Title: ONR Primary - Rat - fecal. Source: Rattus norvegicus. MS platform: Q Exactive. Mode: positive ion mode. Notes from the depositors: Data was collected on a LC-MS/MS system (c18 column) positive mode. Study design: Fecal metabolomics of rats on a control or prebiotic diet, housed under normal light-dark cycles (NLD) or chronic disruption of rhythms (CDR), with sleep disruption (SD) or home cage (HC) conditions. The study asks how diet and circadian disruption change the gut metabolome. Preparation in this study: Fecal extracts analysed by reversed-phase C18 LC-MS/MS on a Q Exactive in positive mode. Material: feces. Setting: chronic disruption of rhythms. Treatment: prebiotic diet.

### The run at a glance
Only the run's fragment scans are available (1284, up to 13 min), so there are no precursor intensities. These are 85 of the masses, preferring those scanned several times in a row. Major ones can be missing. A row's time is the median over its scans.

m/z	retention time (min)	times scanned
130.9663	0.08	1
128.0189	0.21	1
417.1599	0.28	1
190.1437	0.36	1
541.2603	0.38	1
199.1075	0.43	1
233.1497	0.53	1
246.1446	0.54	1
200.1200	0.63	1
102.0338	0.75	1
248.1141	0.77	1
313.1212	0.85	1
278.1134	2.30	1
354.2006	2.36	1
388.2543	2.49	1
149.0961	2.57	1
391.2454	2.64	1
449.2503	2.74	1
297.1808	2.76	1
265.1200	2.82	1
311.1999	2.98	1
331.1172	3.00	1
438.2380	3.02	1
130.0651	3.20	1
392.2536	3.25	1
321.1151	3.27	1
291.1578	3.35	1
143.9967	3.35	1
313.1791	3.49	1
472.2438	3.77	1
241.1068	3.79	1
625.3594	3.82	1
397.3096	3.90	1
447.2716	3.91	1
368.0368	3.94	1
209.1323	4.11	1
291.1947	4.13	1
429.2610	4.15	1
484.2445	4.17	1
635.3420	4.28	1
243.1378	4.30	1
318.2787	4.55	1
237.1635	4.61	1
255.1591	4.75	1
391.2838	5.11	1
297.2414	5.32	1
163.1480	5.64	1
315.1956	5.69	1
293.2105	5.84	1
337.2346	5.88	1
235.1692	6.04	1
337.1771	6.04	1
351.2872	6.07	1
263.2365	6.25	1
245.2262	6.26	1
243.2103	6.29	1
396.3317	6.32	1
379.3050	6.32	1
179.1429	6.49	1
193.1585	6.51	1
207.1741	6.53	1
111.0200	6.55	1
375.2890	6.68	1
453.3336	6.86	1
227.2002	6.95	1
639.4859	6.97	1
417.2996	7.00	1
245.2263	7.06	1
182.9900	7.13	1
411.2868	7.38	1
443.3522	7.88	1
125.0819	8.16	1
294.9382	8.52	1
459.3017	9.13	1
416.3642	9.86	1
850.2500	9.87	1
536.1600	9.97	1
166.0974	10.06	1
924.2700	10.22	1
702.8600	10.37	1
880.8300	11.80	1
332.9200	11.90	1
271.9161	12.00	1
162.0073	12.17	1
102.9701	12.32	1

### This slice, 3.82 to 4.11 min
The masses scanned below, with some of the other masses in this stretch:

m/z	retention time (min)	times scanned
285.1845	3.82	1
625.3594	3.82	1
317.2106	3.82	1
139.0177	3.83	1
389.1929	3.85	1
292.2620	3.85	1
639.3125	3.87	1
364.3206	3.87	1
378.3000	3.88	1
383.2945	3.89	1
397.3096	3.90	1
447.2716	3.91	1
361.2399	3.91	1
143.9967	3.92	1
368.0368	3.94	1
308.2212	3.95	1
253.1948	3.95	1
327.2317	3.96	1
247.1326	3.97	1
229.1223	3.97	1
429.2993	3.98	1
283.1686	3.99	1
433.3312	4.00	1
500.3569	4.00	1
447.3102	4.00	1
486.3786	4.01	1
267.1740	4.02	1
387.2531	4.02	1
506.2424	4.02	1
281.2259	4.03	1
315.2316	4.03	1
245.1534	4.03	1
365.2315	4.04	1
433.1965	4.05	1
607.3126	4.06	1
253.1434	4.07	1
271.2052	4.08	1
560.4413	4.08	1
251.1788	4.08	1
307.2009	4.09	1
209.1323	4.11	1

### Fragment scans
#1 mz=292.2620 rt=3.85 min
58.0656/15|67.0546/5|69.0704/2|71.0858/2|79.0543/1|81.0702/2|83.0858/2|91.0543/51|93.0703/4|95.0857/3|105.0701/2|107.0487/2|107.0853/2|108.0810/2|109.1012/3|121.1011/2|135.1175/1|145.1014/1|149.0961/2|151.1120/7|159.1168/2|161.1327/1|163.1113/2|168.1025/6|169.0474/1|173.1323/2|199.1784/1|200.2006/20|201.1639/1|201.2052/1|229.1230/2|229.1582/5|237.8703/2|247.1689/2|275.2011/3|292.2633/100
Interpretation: Ion C19H34NO+, likely [M]+ of C19H34NO; structure open.
Annotated peaks: 58.0656 C3H8N+; 67.0546 C5H7+; 83.0858 C6H11+; 91.0543 C7H7+; 93.0703 C7H9+ (C12H25NO lost); 95.0857 C7H11+ (C12H23NO lost); 107.0853 C8H11+ (C11H23NO lost); 109.1012 C8H13+ (C11H21NO lost); 151.1120 C10H15O+ (C9H19N lost); 159.1168 C12H15+; 200.2006 C12H26NO+ (C7H8 lost); 292.2633 C19H34NO+ precursor
Possible structures for C19H34NO [M]+ (probability): C[N+](C)(CCCCCCCCCCO)Cc1ccccc1 (in silico), p=17%; none of these, p=83%

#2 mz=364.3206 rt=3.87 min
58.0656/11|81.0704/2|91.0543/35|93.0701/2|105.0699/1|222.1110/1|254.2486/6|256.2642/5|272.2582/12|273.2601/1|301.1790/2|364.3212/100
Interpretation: The ion is C23H42NO2+.
Annotated peaks: 58.0656 C3H8N+; 81.0704 C6H9+; 91.0543 C7H7+; 93.0701 C7H9+; 105.0699 C8H9+; 254.2486 C16H32NO+ (C7H10O lost); 256.2642 C16H34NO+ (C7H8O lost); 272.2582 C16H34NO2+ (C7H8 lost); 364.3212 C23H42NO2+ precursor

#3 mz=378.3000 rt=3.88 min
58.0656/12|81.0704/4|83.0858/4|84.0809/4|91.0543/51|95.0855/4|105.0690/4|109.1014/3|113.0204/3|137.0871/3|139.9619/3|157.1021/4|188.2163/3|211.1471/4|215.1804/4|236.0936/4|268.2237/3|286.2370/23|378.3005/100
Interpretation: The ion is C23H40NO3+.
Annotated peaks: 58.0656 C3H8N+; 81.0704 C6H9+; 83.0858 C6H11+; 84.0809 C5H10N+; 91.0543 C7H7+; 95.0855 C7H11+; 105.0690 C8H9+; 109.1014 C8H13+; 157.1021 C12H13+; 215.1804 C16H23+ (C7H17NO3 lost); 286.2370 C16H32NO3+ (C7H8 lost); 378.3005 C23H40NO3+ precursor

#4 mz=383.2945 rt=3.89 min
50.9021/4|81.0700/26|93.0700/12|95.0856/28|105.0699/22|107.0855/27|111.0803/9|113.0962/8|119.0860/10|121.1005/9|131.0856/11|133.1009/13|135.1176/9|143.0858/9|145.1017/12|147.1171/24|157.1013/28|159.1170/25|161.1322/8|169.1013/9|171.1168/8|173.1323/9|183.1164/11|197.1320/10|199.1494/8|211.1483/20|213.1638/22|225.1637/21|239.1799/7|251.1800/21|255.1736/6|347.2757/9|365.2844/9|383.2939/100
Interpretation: The ion is C26H39O2+.
Annotated peaks: 81.0700 C6H9+; 93.0700 C7H9+; 95.0856 C7H11+; 105.0699 C8H9+; 107.0855 C8H11+; 111.0803 C7H11O+; 113.0962 C7H13O+; 119.0860 C9H11+; 121.1005 C9H13+; 131.0856 C10H11+; 133.1009 C10H13+; 135.1176 C10H15+; 143.0858 C11H11+; 145.1017 C11H13+; 147.1171 C11H15+; 157.1013 C12H13+; 159.1170 C12H15+; 161.1322 C12H17+; 169.1013 C13H13+; 171.1168 C13H15+; 173.1323 C13H17+; 183.1164 C14H15+; 197.1320 C15H17+ (C11H22O2 lost); 211.1483 C16H19+ (C10H20O2 lost); 213.1638 C16H21+ (C10H18O2 lost); 225.1637 C17H21+ (C9H18O2 lost); 239.1799 C18H23+ (C8H16O2 lost); 251.1800 C19H23+ (C7H16O2 lost); 255.1736 C18H23O+ (C8H16O lost); 365.2844 C26H37O+ (H2O lost); 383.2939 C26H39O2+ precursor

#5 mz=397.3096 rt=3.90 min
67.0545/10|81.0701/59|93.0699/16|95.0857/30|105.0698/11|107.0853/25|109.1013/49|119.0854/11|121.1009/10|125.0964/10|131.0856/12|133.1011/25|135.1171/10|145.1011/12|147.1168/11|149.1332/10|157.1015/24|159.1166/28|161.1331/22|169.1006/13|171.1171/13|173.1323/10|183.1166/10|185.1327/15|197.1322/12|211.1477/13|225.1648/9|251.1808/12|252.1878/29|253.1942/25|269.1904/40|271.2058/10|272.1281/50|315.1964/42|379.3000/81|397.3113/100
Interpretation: The ion is C27H41O2+. Likely class: Steroids and steroid derivatives.
Annotated peaks: 67.0545 C5H7+; 81.0701 C6H9+; 93.0699 C7H9+; 95.0857 C7H11+; 105.0698 C8H9+; 107.0853 C8H11+; 109.1013 C8H13+; 119.0854 C9H11+; 121.1009 C9H13+; 125.0964 C8H13O+; 131.0856 C10H11+; 133.1011 C10H13+; 135.1171 C10H15+; 145.1011 C11H13+; 147.1168 C11H15+; 149.1332 C11H17+; 157.1015 C12H13+; 159.1166 C12H15+; 161.1331 C12H17+; 169.1006 C13H13+; 171.1171 C13H15+; 173.1323 C13H17+; 183.1166 C14H15+; 185.1327 C14H17+; 197.1322 C15H17+; 211.1477 C16H19+ (C11H22O2 lost); 225.1648 C17H21+ (C10H20O2 lost); 252.1878 C19H24+•; 253.1942 C19H25+ (C8H16O2 lost); 269.1904 C19H25O+ (C8H16O lost); 271.2058 C19H27O+ (C8H14O lost); 379.3000 C27H39O+ (H2O lost); 397.3113 C27H41O2+ precursor

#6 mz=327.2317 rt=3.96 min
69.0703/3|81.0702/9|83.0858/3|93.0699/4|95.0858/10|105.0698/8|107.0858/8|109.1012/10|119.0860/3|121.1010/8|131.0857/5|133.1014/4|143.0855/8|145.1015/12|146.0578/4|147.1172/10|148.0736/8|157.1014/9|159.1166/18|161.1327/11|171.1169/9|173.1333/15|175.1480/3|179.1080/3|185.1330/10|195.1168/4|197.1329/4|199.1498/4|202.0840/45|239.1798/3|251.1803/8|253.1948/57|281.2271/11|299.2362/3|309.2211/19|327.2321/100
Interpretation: The ion is C22H31O2+.
Annotated peaks: 69.0703 C5H9+; 81.0702 C6H9+; 83.0858 C6H11+; 93.0699 C7H9+; 95.0858 C7H11+; 105.0698 C8H9+; 107.0858 C8H11+; 109.1012 C8H13+; 119.0860 C9H11+; 121.1010 C9H13+; 131.0857 C10H11+ (C12H20O2 lost); 133.1014 C10H13+ (C12H18O2 lost); 143.0855 C11H11+ (C11H20O2 lost); 145.1015 C11H13+ (C11H18O2 lost); 147.1172 C11H15+ (C11H16O2 lost); 157.1014 C12H13+ (C10H18O2 lost); 159.1166 C12H15+ (C10H16O2 lost); 161.1327 C12H17+ (C10H14O2 lost); 171.1169 C13H15+ (C9H16O2 lost); 173.1333 C13H17+ (C9H14O2 lost); 175.1480 C13H19+ (C9H12O2 lost); 185.1330 C14H17+ (C8H14O2 lost); 195.1168 C15H15+ (C7H16O2 lost); 197.1329 C15H17+ (C7H14O2 lost); 239.1798 C18H23+ (C4H8O2 lost); 251.1803 C19H23+ (C3H8O2 lost); 253.1948 C19H25+ (C3H6O2 lost); 281.2271 C21H29+ (CH2O2 lost); 299.2362 C21H31O+ (CO lost); 309.2211 C22H29O+ (H2O lost); 327.2321 C22H31O2+ precursor

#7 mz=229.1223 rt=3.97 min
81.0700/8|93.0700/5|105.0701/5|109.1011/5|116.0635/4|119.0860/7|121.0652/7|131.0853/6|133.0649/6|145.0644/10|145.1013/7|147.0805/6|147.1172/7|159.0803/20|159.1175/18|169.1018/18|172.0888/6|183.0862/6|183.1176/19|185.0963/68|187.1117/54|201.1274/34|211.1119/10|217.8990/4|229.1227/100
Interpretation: The ion is C15H17O2+.
Annotated peaks: 81.0700 C6H9+ (C9H8O2 lost); 93.0700 C7H9+ (C8H8O2 lost); 105.0701 C8H9+ (C7H8O2 lost); 109.1011 C8H13+ (C7H4O2 lost); 119.0860 C9H11+ (C6H6O2 lost); 121.0652 C8H9O+ (C7H8O lost); 131.0853 C10H11+ (C5H6O2 lost); 133.0649 C9H9O+ (C6H8O lost); 145.0644 C10H9O+ (C5H8O lost); 145.1013 C11H13+ (C4H4O2 lost); 147.0805 C10H11O+ (C5H6O lost); 147.1172 C11H15+ (C4H2O2 lost); 159.0803 C11H11O+ (C4H6O lost); 159.1175 C12H15+ (C3H2O2 lost); 169.1018 C13H13+ (C2H4O2 lost); 183.1176 C14H15+ (CH2O2 lost); 185.0963 C13H13O+ (C2H4O lost); 187.1117 C13H15O+ (C2H2O lost); 201.1274 C14H17O+ (CO lost); 211.1119 C15H15O+ (H2O lost); 229.1227 C15H17O2+ precursor

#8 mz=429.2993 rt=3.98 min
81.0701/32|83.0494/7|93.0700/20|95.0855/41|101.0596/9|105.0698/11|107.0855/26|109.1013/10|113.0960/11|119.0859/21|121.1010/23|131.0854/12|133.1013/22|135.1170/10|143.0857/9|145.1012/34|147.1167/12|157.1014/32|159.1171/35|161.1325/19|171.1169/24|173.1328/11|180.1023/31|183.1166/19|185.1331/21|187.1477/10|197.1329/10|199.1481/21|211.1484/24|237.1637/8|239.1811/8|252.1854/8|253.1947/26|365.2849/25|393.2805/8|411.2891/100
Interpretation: The ion is C27H41O4+.
Annotated peaks: 81.0701 C6H9+; 83.0494 C5H7O+; 93.0700 C7H9+; 95.0855 C7H11+; 101.0596 C5H9O2+; 105.0698 C8H9+; 107.0855 C8H11+; 109.1013 C8H13+; 113.0960 C7H13O+; 119.0859 C9H11+; 121.1010 C9H13+; 131.0854 C10H11+; 133.1013 C10H13+; 135.1170 C10H15+; 143.0857 C11H11+; 145.1012 C11H13+; 147.1167 C11H15+; 157.1014 C12H13+; 159.1171 C12H15+; 161.1325 C12H17+; 171.1169 C13H15+; 173.1328 C13H17+; 183.1166 C14H15+; 185.1331 C14H17+; 187.1477 C14H19+; 197.1329 C15H17+; 199.1481 C15H19+; 211.1484 C16H19+; 237.1637 C18H21+ (C9H20O4 lost); 253.1947 C19H25+ (C8H16O4 lost); 365.2849 C26H37O+ (CH2O2 + H2O lost); 393.2805 C27H37O2+ (2 H2O lost); 411.2891 C27H39O3+ (H2O lost)

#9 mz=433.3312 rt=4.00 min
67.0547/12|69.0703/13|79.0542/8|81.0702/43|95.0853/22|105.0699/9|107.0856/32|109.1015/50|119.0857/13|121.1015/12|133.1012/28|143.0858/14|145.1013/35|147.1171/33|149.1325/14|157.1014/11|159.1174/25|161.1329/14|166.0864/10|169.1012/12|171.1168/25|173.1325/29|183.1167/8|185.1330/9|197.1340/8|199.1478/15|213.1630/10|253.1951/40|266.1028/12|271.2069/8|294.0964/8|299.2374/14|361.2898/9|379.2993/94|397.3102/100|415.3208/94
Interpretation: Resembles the [M+H]+ spectrum of cholestan-6-oxo-3,5-diol (LMST01010126) (CC(C)CCCC(C)C1CCC2C3CC(=O)C4(O)CC(O)CCC4(C)C3CCC12C, m/z 419.3520); the precursor differs by +O -H2. So [M+H]+ of C27H44O4. The formula is firmer than the structure.
Annotated peaks: 69.0703 C5H9+; 81.0702 C6H9+; 95.0853 C7H11+; 105.0699 C8H9+; 107.0856 C8H11+; 109.1015 C8H13+; 119.0857 C9H11+; 121.1015 C9H13+; 133.1012 C10H13+; 143.0858 C11H11+; 145.1013 C11H13+; 147.1171 C11H15+; 149.1325 C11H17+; 157.1014 C12H13+; 159.1174 C12H15+; 161.1329 C12H17+; 171.1168 C13H15+; 173.1325 C13H17+; 185.1330 C14H17+; 199.1478 C15H19+; 271.2069 C19H27O+ (C8H18O3 lost); 379.2993 C27H39O+ (3 H2O lost); 397.3102 C27H41O2+ (2 H2O lost); 415.3208 C27H43O3+ (H2O lost)

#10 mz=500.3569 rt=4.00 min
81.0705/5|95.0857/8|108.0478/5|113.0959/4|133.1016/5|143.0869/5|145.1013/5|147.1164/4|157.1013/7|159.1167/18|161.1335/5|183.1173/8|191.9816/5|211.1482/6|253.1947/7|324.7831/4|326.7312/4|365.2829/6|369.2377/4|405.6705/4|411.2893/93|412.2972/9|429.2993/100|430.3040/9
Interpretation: Ion C27H50NO7+, likely [M+NH4]+ of C27H46O7; structure open. Likely class: Steroids and steroid derivatives.
Annotated peaks: 81.0705 C6H9+; 95.0857 C7H11+; 113.0959 C7H13O+; 133.1016 C10H13+; 145.1013 C11H13+; 147.1164 C11H15+; 157.1013 C12H13+; 159.1167 C12H15+; 161.1335 C12H17+; 183.1173 C14H15+; 211.1482 C16H19+; 253.1947 C19H25+; 365.2829 C26H37O+; 411.2893 C27H39O3+; 429.2993 C27H41O4+
Possible structures for C27H46O7 [M+NH4]+ (probability): CC(CCC(O)C(C)C(=O)O)C1CCC2C3C(O)CC4CC(O)CC(O)C4(C)C3CC(O)C12C, p=9%; CC(CCC(O)C(C)C(=O)O)C1CCC2C3C(O)C(O)C4CC(O)CCC4(C)C3CC(O)C12C, p=6%; none of these, p=85%

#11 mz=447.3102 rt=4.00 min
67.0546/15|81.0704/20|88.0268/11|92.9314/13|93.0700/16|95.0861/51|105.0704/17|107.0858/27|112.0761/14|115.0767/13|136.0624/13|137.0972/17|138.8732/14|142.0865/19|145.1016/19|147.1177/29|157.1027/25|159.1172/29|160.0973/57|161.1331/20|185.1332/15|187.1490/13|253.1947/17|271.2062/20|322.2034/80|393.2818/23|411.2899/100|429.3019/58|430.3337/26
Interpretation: The ion is C27H43O5+.
Annotated peaks: 67.0546 C5H7+; 81.0704 C6H9+; 93.0700 C7H9+; 95.0861 C7H11+; 105.0704 C8H9+; 107.0858 C8H11+; 145.1016 C11H13+; 147.1177 C11H15+; 159.1172 C12H15+; 161.1331 C12H17+; 185.1332 C14H17+; 187.1490 C14H19+; 253.1947 C19H25+ (C8H18O5 lost); 271.2062 C19H27O+ (C8H16O4 lost); 411.2899 C27H39O3+ (2 H2O lost); 429.3019 C27H41O4+ (H2O lost)
Possible structures for C27H42O5 [M+H]+ (probability): CC(CCC(=O)O)C1CCC2(C)C3C(=O)CC4C(C)(C)C(O)CCC4(C)C3C(=O)CC12C, p=22%; CC(C)C1OC2CC3C4CC(=O)C5CC(O)CCC5(C)C4C(O)CC3(C)C2C(C)CC1=O, p=5%; none of these, p=73%

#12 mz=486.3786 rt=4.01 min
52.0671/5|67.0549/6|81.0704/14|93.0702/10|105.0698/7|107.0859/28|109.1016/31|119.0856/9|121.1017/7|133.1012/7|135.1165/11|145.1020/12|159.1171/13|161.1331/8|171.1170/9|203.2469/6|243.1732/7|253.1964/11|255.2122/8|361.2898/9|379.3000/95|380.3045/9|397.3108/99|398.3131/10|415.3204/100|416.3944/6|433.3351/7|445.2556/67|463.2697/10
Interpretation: Ion C27H52NO6+, likely [M+NH4]+ of C27H48O6; structure open. Likely class: Steroids and steroid derivatives.
Annotated peaks: 67.0549 C5H7+; 81.0704 C6H9+; 93.0702 C7H9+; 105.0698 C8H9+; 107.0859 C8H11+; 109.1016 C8H13+; 119.0856 C9H11+; 121.1017 C9H13+; 133.1012 C10H13+; 135.1165 C10H15+; 145.1020 C11H13+; 159.1171 C12H15+; 161.1331 C12H17+; 171.1170 C13H15+; 397.3108 C27H41O2+; 415.3204 C27H43O3+

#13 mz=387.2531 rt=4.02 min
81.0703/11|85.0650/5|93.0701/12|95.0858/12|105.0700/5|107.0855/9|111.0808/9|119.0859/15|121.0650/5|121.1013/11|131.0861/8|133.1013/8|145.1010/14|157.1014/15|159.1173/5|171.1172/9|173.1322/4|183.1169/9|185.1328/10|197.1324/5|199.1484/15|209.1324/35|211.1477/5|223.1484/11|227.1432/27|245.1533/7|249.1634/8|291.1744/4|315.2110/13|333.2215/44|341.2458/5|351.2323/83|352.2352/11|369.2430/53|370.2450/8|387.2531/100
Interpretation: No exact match. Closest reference: 3alpha,6beta,7beta,12alpha-Tetrahydroxy-5beta-cholan-24-oic Acid, CC(CCC(=O)O)C1CCC2C3C(O)C(O)C4CC(O)CCC4(C)C3CC(O)C12C ([M+H-2H2O]+ 389.2686), shifted by -2.0157 (-H2). That gives C24H35O4+. The formula is firmer than the structure.
Annotated peaks: 93.0701 C7H9+; 95.0858 C7H11+; 105.0700 C8H9+; 107.0855 C8H11+; 119.0859 C9H11+; 131.0861 C10H11+; 133.1013 C10H13+; 145.1010 C11H13+; 157.1014 C12H13+; 159.1173 C12H15+; 171.1172 C13H15+; 173.1322 C13H17+; 183.1169 C14H15+; 185.1328 C14H17+; 197.1324 C15H17+ (C9H18O4 lost); 199.1484 C15H19+ (C9H16O4 lost); 209.1324 C16H17+ (C8H18O4 lost); 211.1477 C16H19+ (C8H16O4 lost); 223.1484 C17H19+ (C7H16O4 lost); 227.1432 C16H19O+ (C8H16O3 lost); 245.1533 C16H21O2+ (C8H14O2 lost); 315.2110 C24H27+; 333.2215 C24H29O+ (3 H2O lost); 351.2323 C24H31O2+ (2 H2O lost); 369.2430 C24H33O3+ (H2O lost); 387.2531 C24H35O4+ precursor

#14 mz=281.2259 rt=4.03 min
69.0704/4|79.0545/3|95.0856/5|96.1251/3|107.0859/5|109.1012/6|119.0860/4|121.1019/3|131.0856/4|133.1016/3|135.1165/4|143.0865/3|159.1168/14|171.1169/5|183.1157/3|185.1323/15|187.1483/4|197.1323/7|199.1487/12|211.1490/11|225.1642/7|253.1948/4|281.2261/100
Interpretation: The ion is C21H29+.
Annotated peaks: 69.0704 C5H9+; 79.0545 C6H7+; 95.0856 C7H11+ (C14H18 lost); 107.0859 C8H11+ (C13H18 lost); 109.1012 C8H13+ (C13H16 lost); 119.0860 C9H11+ (C12H18 lost); 121.1019 C9H13+ (C12H16 lost); 131.0856 C10H11+ (C11H18 lost); 133.1016 C10H13+ (C11H16 lost); 135.1165 C10H15+ (C11H14 lost); 143.0865 C11H11+ (C10H18 lost); 159.1168 C12H15+ (C9H14 lost); 171.1169 C13H15+ (C8H14 lost); 185.1323 C14H17+ (C7H12 lost); 187.1483 C14H19+ (C7H10 lost); 197.1323 C15H17+ (C6H12 lost); 199.1487 C15H19+ (C6H10 lost); 211.1490 C16H19+ (C5H10 lost); 225.1642 C17H21+ (C4H8 lost); 253.1948 C19H25+ (C2H4 lost); 281.2261 C21H29+ precursor

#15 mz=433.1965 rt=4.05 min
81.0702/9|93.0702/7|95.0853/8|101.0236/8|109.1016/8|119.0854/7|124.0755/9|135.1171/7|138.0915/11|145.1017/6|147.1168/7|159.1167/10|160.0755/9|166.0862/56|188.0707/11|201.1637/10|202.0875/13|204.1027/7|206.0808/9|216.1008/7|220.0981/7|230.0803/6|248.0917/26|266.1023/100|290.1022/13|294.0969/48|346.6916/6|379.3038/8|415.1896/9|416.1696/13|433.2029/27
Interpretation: The ion is C22H29N2O7+.
Annotated peaks: 81.0702 C6H9+; 93.0702 C7H9+; 95.0853 C7H11+; 101.0236 C4H5O3+; 109.1016 C8H13+; 119.0854 C9H11+; 124.0755 C7H10NO+; 135.1171 C10H15+; 138.0915 C8H12NO+; 145.1017 C11H13+; 147.1168 C11H15+; 159.1167 C12H15+; 160.0755 C10H10NO+; 166.0862 C9H12NO2+; 188.0707 C11H10NO2+; 201.1637 C15H21+; 204.1027 C12H14NO2+; 206.0808 C11H12NO3+; 248.0917 C13H14NO4+ (C9H15NO3 lost); 266.1023 C13H16NO5+ (C9H13NO2 lost); 290.1022 C15H16NO5+ (C7H13NO2 lost); 294.0969 C14H16NO6+ (C8H13NO lost); 416.1696 C22H26NO7+ (NH3 lost)

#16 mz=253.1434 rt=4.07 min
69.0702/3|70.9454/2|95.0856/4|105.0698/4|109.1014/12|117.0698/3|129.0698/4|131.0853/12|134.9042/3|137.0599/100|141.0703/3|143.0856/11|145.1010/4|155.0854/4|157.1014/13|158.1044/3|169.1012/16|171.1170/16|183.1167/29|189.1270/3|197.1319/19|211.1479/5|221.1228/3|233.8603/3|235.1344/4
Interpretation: Ion C14H21O4+, likely [M+H]+ of C14H20O4; structure open.
Annotated peaks: 95.0856 C7H11+ (C7H10O4 lost); 109.1014 C8H13+ (C6H8O4 lost); 131.0853 C10H11+ (C4H10O4 lost); 137.0599 C8H9O2+ (C6H12O2 lost); 143.0856 C11H11+; 155.0854 C12H11+; 157.1014 C12H13+; 169.1012 C13H13+; 171.1170 C13H15+
Possible structures for C14H20O4 [M+H]+ (probability): 7-(3-hydroxy-5-methoxyphenyl)heptanoic acid, COc1cc(O)cc(CCCCCCC(=O)O)c1, p=7%; COc1cc(CCCCCCC(=O)O)ccc1O (in silico), p=6%; none of these, p=87%

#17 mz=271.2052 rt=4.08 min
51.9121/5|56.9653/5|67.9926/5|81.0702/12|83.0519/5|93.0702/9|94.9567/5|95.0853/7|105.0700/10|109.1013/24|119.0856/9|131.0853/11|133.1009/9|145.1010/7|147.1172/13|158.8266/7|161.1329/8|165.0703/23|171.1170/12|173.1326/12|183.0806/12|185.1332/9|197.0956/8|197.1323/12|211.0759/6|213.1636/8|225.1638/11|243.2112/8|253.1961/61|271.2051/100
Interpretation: [M+H-H2O]+ of C19H28O2; best candidate, uncertain: Dehydroepiandrosterone, CC12CCC3C(CC=C4CC(O)CCC43C)C1CCC2=O.
Annotated peaks: 81.0702 C6H9+ (C13H18O lost); 93.0702 C7H9+ (C12H18O lost); 95.0853 C7H11+ (C12H16O lost); 105.0700 C8H9+ (C11H18O lost); 109.1013 C8H13+ (C11H14O lost); 119.0856 C9H11+ (C10H16O lost); 131.0853 C10H11+ (C9H16O lost); 133.1009 C10H13+ (C9H14O lost); 145.1010 C11H13+ (C8H14O lost); 147.1172 C11H15+ (C8H12O lost); 161.1329 C12H17+ (C7H10O lost); 171.1170 C13H15+ (C6H12O lost); 173.1326 C13H17+ (C6H10O lost); 185.1332 C14H17+ (C5H10O lost); 197.1323 C15H17+ (C4H10O lost); 213.1636 C16H21+ (C3H6O lost); 225.1638 C17H21+ (C2H6O lost); 243.2112 C18H27+ (CO lost); 253.1961 C19H25+ (H2O lost); 271.2051 C19H27O+ precursor
Possible structures for C19H28O2 [M+H-H2O]+ (probability): Dehydroepiandrosterone, CC12CCC3C(CC=C4CC(O)CCC43C)C1CCC2=O, p=67%; CC(C=O)=CC=CC1C(C)C=CC2CC(C)C(O)C(C)C21, p=4%; C=CC1(C)C=C2CCC3C(=C)C(O)CCC3(C)C2CC1O, p=4%; none of these, p=25%

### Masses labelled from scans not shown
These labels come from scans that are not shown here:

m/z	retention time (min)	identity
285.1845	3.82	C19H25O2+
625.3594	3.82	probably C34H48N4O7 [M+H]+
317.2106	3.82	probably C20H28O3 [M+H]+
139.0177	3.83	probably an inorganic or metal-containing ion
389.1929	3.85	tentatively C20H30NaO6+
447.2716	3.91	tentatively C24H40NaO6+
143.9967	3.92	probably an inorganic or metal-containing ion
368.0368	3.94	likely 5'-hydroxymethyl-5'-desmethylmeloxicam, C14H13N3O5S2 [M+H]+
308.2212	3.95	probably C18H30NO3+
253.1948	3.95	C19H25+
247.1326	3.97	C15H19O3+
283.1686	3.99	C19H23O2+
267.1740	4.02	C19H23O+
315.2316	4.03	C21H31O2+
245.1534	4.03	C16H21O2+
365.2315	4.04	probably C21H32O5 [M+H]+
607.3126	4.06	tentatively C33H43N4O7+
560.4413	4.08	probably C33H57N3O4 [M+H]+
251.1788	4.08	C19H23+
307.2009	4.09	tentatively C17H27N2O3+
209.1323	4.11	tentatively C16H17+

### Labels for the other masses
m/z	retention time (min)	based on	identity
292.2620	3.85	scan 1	probably C19H34NO [M]+
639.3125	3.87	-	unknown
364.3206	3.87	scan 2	C23H42NO2+
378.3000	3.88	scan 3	C23H40NO3+
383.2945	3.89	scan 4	C26H39O2+
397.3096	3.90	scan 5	C27H41O2+
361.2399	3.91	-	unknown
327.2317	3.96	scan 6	C22H31O2+
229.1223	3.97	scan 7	C15H17O2+
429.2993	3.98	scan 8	C27H41O4+
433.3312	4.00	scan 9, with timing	probably [M+H-2H2O]+ of the molecule that gives 486.3786 (C27H48O6)
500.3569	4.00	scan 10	probably C27H46O7 [M+NH4]+
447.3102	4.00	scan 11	C27H43O5+
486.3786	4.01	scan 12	probably C27H48O6 [M+NH4]+
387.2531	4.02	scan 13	C24H35O4+
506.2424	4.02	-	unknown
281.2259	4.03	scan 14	C21H29+
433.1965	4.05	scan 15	C22H29N2O7+
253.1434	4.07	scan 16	probably C14H20O4 [M+H]+
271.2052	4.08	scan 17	tentatively Dehydroepiandrosterone, C19H28O2 [M+H-H2O]+

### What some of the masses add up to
- At 4.01 min, 2 masses probably come from one molecule, C27H48O6: 486.3786 [M+NH4]+ and 433.3312 [M+H-2H2O]+.